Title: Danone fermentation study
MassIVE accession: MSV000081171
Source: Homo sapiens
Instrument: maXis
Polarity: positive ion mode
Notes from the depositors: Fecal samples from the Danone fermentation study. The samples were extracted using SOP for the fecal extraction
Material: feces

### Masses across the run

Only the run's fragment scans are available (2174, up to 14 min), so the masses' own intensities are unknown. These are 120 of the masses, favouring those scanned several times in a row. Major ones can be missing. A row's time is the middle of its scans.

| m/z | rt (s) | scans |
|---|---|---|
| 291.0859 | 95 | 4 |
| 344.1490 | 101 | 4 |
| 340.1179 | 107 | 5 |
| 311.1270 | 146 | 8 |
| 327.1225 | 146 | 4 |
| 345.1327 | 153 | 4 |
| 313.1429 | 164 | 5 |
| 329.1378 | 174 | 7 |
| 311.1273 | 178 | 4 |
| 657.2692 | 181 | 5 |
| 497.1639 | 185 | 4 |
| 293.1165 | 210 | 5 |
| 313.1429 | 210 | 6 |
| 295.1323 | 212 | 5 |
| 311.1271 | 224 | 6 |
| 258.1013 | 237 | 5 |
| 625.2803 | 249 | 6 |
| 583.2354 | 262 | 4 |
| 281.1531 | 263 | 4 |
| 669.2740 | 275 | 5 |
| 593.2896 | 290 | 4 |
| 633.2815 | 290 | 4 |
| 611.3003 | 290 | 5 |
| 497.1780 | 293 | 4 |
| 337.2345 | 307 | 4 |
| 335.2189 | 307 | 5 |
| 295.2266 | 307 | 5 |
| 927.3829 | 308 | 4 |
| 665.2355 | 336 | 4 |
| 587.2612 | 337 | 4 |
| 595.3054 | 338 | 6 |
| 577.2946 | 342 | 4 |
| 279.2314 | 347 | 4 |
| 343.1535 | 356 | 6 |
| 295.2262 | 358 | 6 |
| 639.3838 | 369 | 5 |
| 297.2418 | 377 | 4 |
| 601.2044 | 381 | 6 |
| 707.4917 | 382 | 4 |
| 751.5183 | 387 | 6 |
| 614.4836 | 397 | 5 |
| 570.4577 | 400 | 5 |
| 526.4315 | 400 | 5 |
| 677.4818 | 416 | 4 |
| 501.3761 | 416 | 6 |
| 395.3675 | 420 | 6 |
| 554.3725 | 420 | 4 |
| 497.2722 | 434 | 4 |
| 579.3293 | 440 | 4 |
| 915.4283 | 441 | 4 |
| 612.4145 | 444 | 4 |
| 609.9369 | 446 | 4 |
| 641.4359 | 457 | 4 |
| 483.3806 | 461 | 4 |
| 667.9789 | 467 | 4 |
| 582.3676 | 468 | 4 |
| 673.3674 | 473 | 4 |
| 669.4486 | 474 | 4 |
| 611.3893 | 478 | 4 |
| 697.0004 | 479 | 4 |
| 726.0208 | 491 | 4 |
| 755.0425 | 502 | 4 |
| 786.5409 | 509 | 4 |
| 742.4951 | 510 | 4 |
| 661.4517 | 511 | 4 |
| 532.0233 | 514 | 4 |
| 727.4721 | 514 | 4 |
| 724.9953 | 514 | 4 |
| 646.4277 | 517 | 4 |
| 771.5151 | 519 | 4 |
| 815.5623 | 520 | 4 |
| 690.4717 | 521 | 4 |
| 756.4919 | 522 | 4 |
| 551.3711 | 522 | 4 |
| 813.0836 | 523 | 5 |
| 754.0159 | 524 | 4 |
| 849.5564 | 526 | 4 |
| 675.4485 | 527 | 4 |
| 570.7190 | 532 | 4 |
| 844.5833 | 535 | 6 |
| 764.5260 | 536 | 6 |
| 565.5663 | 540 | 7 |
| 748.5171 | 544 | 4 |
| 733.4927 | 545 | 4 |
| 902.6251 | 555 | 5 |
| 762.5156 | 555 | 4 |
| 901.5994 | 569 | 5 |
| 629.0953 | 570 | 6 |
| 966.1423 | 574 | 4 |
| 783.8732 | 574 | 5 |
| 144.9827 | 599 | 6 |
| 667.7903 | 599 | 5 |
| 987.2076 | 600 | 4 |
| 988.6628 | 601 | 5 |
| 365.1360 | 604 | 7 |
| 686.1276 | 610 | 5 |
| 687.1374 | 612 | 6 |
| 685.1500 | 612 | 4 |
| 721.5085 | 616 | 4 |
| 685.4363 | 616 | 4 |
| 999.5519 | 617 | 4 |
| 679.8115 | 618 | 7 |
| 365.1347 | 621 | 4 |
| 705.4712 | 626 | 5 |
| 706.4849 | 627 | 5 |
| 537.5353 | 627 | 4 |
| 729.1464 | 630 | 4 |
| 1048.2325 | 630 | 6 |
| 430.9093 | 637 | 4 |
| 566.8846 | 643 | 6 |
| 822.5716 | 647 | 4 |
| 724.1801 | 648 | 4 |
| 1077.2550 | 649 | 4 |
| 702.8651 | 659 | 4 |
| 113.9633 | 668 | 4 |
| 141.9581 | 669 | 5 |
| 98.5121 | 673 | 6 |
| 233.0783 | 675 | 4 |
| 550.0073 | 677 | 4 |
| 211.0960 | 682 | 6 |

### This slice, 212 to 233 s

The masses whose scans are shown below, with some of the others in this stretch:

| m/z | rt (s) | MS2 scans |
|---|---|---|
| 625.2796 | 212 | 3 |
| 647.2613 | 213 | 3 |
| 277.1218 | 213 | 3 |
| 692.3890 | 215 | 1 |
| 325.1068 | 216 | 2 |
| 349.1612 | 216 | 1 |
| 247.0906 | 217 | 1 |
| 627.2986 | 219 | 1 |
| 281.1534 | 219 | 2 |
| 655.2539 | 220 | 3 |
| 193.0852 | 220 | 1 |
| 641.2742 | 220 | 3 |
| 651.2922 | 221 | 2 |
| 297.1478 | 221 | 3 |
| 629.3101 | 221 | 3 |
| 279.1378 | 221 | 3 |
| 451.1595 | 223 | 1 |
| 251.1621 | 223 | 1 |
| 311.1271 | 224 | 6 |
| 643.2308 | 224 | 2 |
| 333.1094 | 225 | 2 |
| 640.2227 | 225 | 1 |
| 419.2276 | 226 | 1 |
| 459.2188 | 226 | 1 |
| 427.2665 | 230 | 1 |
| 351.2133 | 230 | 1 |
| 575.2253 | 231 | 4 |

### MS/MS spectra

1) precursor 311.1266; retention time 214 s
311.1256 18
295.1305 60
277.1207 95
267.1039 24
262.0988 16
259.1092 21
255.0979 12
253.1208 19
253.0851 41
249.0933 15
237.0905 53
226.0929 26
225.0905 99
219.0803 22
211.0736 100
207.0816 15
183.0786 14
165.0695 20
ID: Tentative composition C19H19O4+. This scan alone may not settle the call.

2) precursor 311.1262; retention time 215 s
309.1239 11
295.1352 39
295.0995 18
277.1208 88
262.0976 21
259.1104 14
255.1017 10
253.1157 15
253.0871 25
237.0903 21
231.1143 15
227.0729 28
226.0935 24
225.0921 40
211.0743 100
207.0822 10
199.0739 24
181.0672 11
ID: Tentative composition C19H19O4+. This scan alone may not settle the call.

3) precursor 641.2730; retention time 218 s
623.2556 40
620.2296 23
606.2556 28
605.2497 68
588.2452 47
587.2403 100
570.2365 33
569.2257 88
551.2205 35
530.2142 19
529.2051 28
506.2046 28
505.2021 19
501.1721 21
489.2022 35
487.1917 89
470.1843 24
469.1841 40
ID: Losses from the precursor: 2 H2O to 605.2497, 3 H2O to 587.2403.

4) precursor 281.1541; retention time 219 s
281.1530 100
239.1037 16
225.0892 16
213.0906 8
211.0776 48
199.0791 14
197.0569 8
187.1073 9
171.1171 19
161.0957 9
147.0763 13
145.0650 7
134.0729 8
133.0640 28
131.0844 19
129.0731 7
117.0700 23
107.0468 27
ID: Tentative composition C19H21O2+. This scan alone may not settle the call.

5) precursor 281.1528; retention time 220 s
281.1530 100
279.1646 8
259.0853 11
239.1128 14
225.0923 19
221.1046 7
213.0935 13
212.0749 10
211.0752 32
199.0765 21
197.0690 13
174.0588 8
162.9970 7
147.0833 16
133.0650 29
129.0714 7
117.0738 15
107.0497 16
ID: Tentative composition C19H21O2+.

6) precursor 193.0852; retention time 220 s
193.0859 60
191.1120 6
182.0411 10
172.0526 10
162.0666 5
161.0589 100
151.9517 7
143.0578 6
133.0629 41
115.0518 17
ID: Tentative composition C11H13O3+. This scan alone may not settle the call. Estimated probability 0.58.
Chance of each structure for C11H12O3 [M+H]+:
0.21 Ethyl benzoylacetate, CCOC(=O)CC(=O)c1ccccc1
0.79 something else
Fragment ions:
161.0589 = C10H9O2+ (loss of CH4O)
193.0859 = C11H13O3+ precursor

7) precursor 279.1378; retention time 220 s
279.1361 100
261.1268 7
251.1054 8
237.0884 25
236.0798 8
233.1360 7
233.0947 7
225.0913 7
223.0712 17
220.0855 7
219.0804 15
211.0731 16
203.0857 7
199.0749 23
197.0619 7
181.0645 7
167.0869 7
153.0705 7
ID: Tentative composition C19H19O2+.

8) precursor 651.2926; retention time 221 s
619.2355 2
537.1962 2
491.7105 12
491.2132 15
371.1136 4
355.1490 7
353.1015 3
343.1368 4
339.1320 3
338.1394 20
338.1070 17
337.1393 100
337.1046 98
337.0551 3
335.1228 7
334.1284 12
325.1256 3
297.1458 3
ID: Tentative composition C38H44NaO8+. Estimated probability 0.73.
Fragment ions:
337.1046 = C18H18NaO5+
337.1393 = C19H22NaO4+

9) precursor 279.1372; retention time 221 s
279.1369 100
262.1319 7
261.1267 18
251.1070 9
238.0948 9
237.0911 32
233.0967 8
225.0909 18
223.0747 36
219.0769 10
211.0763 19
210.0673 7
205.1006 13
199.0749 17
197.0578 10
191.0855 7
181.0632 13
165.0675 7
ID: The ion is C19H19O2+. Estimated probability 1.00.
Fragment ions:
191.0855 = C15H11+ (loss of C4H8O2)
199.0749 = C13H11O2+ (loss of C6H8)
205.1006 = C16H13+ (loss of C3H6O2)
210.0673 = C14H10O2+•
211.0763 = C14H11O2+ (loss of C5H8)
223.0747 = C15H11O2+ (loss of C4H8)
225.0909 = C15H13O2+ (loss of C4H6)
233.0967 = C17H13O+ (loss of C2H6O)
237.0911 = C16H13O2+ (loss of C3H6)
251.1070 = C17H15O2+ (loss of C2H4)
261.1267 = C19H17O+ (loss of H2O)
279.1369 = C19H19O2+ precursor

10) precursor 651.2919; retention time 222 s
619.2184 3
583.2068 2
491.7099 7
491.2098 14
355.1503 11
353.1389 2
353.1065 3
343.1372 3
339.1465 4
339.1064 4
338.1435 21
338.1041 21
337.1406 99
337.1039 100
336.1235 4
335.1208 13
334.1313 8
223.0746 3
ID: Tentative composition C38H44NaO8+. Estimated probability 0.73.
Fragment ions:
337.1039 = C18H18NaO5+
337.1406 = C19H22NaO4+
355.1503 = C19H24NaO5+

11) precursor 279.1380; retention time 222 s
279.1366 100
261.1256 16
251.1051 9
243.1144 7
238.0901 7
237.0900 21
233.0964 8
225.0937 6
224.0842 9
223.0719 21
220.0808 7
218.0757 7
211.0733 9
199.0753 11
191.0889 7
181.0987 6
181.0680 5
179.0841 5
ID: Tentative composition C19H19O2+.

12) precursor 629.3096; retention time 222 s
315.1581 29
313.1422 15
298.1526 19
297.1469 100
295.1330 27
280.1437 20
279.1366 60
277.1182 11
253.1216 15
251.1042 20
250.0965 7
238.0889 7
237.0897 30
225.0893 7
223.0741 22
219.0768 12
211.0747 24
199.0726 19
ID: The ion is C38H45O8+. Estimated probability 0.99.
Fragment ions:
211.0747 = C14H11O2+
223.0741 = C15H11O2+
237.0897 = C16H13O2+
253.1216 = C17H17O2+
279.1366 = C19H19O2+
295.1330 = C19H19O3+
297.1469 = C19H21O3+
313.1422 = C19H21O4+
315.1581 = C19H23O4+

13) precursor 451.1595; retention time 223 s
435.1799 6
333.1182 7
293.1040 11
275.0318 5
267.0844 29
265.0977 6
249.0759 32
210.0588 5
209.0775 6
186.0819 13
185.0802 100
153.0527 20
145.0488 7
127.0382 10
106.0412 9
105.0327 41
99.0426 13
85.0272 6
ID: Tentative composition C22H27O10+. Estimated probability 0.86.
Fragment ions:
105.0327 = C7H5O+
127.0382 = C6H7O3+
145.0488 = C6H9O4+
185.0802 = C9H13O4+
249.0759 = C13H13O5+
267.0844 = C13H15O6+
333.1182 = C14H21O9+

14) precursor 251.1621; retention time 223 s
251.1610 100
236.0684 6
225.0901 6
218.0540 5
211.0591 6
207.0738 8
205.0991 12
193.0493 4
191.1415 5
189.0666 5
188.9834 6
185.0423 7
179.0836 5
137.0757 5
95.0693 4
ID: Tentative composition C13H24NaO3+. This scan alone may not settle the call.

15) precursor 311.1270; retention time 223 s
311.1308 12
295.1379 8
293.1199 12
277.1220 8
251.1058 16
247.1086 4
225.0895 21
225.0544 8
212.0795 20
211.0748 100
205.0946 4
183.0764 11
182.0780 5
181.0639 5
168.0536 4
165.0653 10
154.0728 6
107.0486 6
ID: Losses from the precursor: C2H4O2 to 251.1058. Formula candidates: C11H23N2O6S+, score 0.51. If right, neutral C11H22N2O6S, [M+H]+. Under C11H23N2O6S+: peaks explained: 251.1058 C9H19N2O4S+, 225.0895 C7H17N2O4S+, 225.0544 C6H13N2O5S+, 211.0748 C6H15N2O4S+, 183.0764 C8H11N2O3+, 181.0639 C5H13N2O3S+, 165.0653 C8H9N2O2+, 107.0486 C7H7O+.

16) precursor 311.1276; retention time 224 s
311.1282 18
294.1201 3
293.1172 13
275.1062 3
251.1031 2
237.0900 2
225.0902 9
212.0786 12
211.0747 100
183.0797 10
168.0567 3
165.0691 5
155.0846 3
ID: Likely formula C19H18O4 ([M+H]+, ion C19H19O4+). Estimated probability 0.76.
Chance of each structure for C19H18O4 [M+H]+:
0.07 O=C1CCc2ccc(O)c(c2)-c2cc(ccc2O)CCC(=O)C1 (in silico)
0.06 O=C1C=CC(O)Cc2ccc(O)c(c2)-c2cc(ccc2O)CC1
0.87 something else
Fragment ions:
165.0691 = C13H9+
183.0797 = C13H11O+
211.0747 = C14H11O2+
225.0902 = C15H13O2+ (loss of C4H6O2)
293.1172 = C19H17O3+ (loss of H2O)
311.1282 = C19H19O4+ precursor

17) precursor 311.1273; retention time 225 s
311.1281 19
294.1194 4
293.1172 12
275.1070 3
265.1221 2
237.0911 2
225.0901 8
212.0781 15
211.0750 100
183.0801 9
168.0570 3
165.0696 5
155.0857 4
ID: Likely formula C19H18O4 ([M+H]+, ion C19H19O4+). Estimated probability 0.76.
Chance of each structure for C19H18O4 [M+H]+:
0.07 O=C1CCc2ccc(O)c(c2)-c2cc(ccc2O)CCC(=O)C1 (in silico)
0.06 O=C1C=CC(O)Cc2ccc(O)c(c2)-c2cc(ccc2O)CC1
0.87 something else
Fragment ions:
165.0696 = C13H9+
183.0801 = C13H11O+
211.0750 = C14H11O2+
225.0901 = C15H13O2+ (loss of C4H6O2)
293.1172 = C19H17O3+ (loss of H2O)
311.1281 = C19H19O4+ precursor

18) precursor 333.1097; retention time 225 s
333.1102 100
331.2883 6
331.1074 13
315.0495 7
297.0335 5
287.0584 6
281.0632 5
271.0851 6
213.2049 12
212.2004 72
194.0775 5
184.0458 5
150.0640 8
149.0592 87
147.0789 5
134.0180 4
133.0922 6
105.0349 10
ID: Comes out with scan 16, and the two masses fit one molecule, C19H18O4, as [M+H]+ there and [M+Na]+ here. So this ion is probably C19H18NaO4+.

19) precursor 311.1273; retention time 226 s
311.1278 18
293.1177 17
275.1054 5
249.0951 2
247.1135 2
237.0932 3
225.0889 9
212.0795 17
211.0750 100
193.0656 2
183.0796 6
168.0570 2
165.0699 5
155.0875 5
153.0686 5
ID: Likely formula C19H18O4 ([M+H]+, ion C19H19O4+). Estimated probability 0.75.
Chance of each structure for C19H18O4 [M+H]+:
0.07 O=C1CCc2ccc(O)c(c2)-c2cc(ccc2O)CCC(=O)C1 (in silico)
0.06 O=C1C=CC(O)Cc2ccc(O)c(c2)-c2cc(ccc2O)CC1
0.87 something else
Fragment ions:
165.0699 = C13H9+
183.0796 = C13H11O+
211.0750 = C14H11O2+
275.1054 = C19H15O2+ (loss of 2 H2O)
293.1177 = C19H17O3+ (loss of H2O)
311.1278 = C19H19O4+ precursor

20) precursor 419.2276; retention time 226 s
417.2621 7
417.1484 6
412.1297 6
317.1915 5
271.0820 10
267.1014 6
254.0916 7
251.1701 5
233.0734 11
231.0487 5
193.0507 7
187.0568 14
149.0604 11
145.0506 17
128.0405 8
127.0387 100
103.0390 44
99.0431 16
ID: Tentative composition C20H35O9+. Estimated probability 0.59.
Fragment ions:
99.0431 = C5H7O2+
103.0390 = C4H7O3+
127.0387 = C6H7O3+
149.0604 = C9H9O2+
231.0487 = C9H11O7+

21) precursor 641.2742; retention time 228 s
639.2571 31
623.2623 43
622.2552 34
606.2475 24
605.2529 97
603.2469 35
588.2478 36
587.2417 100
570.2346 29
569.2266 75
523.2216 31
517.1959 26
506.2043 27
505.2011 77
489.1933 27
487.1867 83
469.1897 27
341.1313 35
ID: Losses from the precursor: H2O to 623.2623, 2 H2O to 605.2529, 3 H2O to 587.2417. Formula candidates: C35H41F3N2O4P+, score 0.80; C30H45N2O11S+, score 0.18. If right, neutral C35H40F3N2O4P, [M+H]+.

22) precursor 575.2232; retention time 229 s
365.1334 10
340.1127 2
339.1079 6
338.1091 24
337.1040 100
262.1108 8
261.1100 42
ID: Tentative composition C31H36NaO9+. Estimated probability 0.60.
Fragment ions:
261.1100 = C13H18NaO4+
337.1040 = C18H18NaO5+
339.1079 = C16H19O8+
365.1334 = C20H22NaO5+

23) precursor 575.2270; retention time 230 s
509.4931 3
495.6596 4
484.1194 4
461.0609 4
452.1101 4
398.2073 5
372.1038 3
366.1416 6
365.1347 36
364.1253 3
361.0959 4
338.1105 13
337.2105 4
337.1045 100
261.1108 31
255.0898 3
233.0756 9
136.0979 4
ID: Likely formula C31H36O9 ([M+Na]+, ion C31H36NaO9+). This scan alone may not settle the call. Estimated probability 0.73.
Fragment ions:
337.1045 = C18H18NaO5+
365.1347 = C20H22NaO5+

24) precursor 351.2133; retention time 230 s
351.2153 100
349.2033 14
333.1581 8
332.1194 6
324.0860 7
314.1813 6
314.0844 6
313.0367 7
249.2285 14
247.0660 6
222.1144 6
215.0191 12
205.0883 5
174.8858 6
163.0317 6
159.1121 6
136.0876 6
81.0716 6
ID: Tentative composition C18H32NaO5+. This scan alone may not settle the call.

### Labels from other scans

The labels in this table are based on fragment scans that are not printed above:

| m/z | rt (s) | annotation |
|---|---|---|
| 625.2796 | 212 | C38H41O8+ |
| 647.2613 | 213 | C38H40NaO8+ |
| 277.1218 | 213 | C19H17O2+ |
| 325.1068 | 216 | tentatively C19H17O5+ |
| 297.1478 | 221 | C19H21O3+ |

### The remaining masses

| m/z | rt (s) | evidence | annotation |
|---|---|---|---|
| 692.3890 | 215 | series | likely an ethoxylated polymer, one of a series 44.026 Da apart in neutral mass |
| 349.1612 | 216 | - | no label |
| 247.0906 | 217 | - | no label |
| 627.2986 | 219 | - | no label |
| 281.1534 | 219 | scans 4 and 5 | tentatively C19H21O2+ |
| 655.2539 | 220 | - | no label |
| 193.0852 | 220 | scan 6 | tentatively C11H13O3+ |
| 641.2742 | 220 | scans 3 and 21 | no label |
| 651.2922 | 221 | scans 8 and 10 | tentatively C38H44NaO8+ |
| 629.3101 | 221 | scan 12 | C38H45O8+ |
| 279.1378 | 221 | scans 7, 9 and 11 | tentatively C19H19O2+ |
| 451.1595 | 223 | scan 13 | tentatively C22H27O10+ |
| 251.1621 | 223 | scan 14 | tentatively C13H24NaO3+ |
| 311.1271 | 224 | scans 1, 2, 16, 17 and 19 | probably C19H18O4 [M+H]+ |
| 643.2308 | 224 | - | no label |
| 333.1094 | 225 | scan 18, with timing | probably [M+Na]+ of the molecule that gives 311.1271 (C19H18O4) |
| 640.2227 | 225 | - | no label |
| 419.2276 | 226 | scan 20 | tentatively C20H35O9+ |
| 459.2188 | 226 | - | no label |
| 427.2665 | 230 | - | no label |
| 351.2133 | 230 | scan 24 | tentatively C18H32NaO5+ |
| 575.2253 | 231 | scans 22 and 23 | probably C31H36O9 [M+Na]+ |

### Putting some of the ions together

- At 224 s, 2 masses probably come from one molecule, C19H18O4: 311.1271 [M+H]+ and 333.1094 [M+Na]+.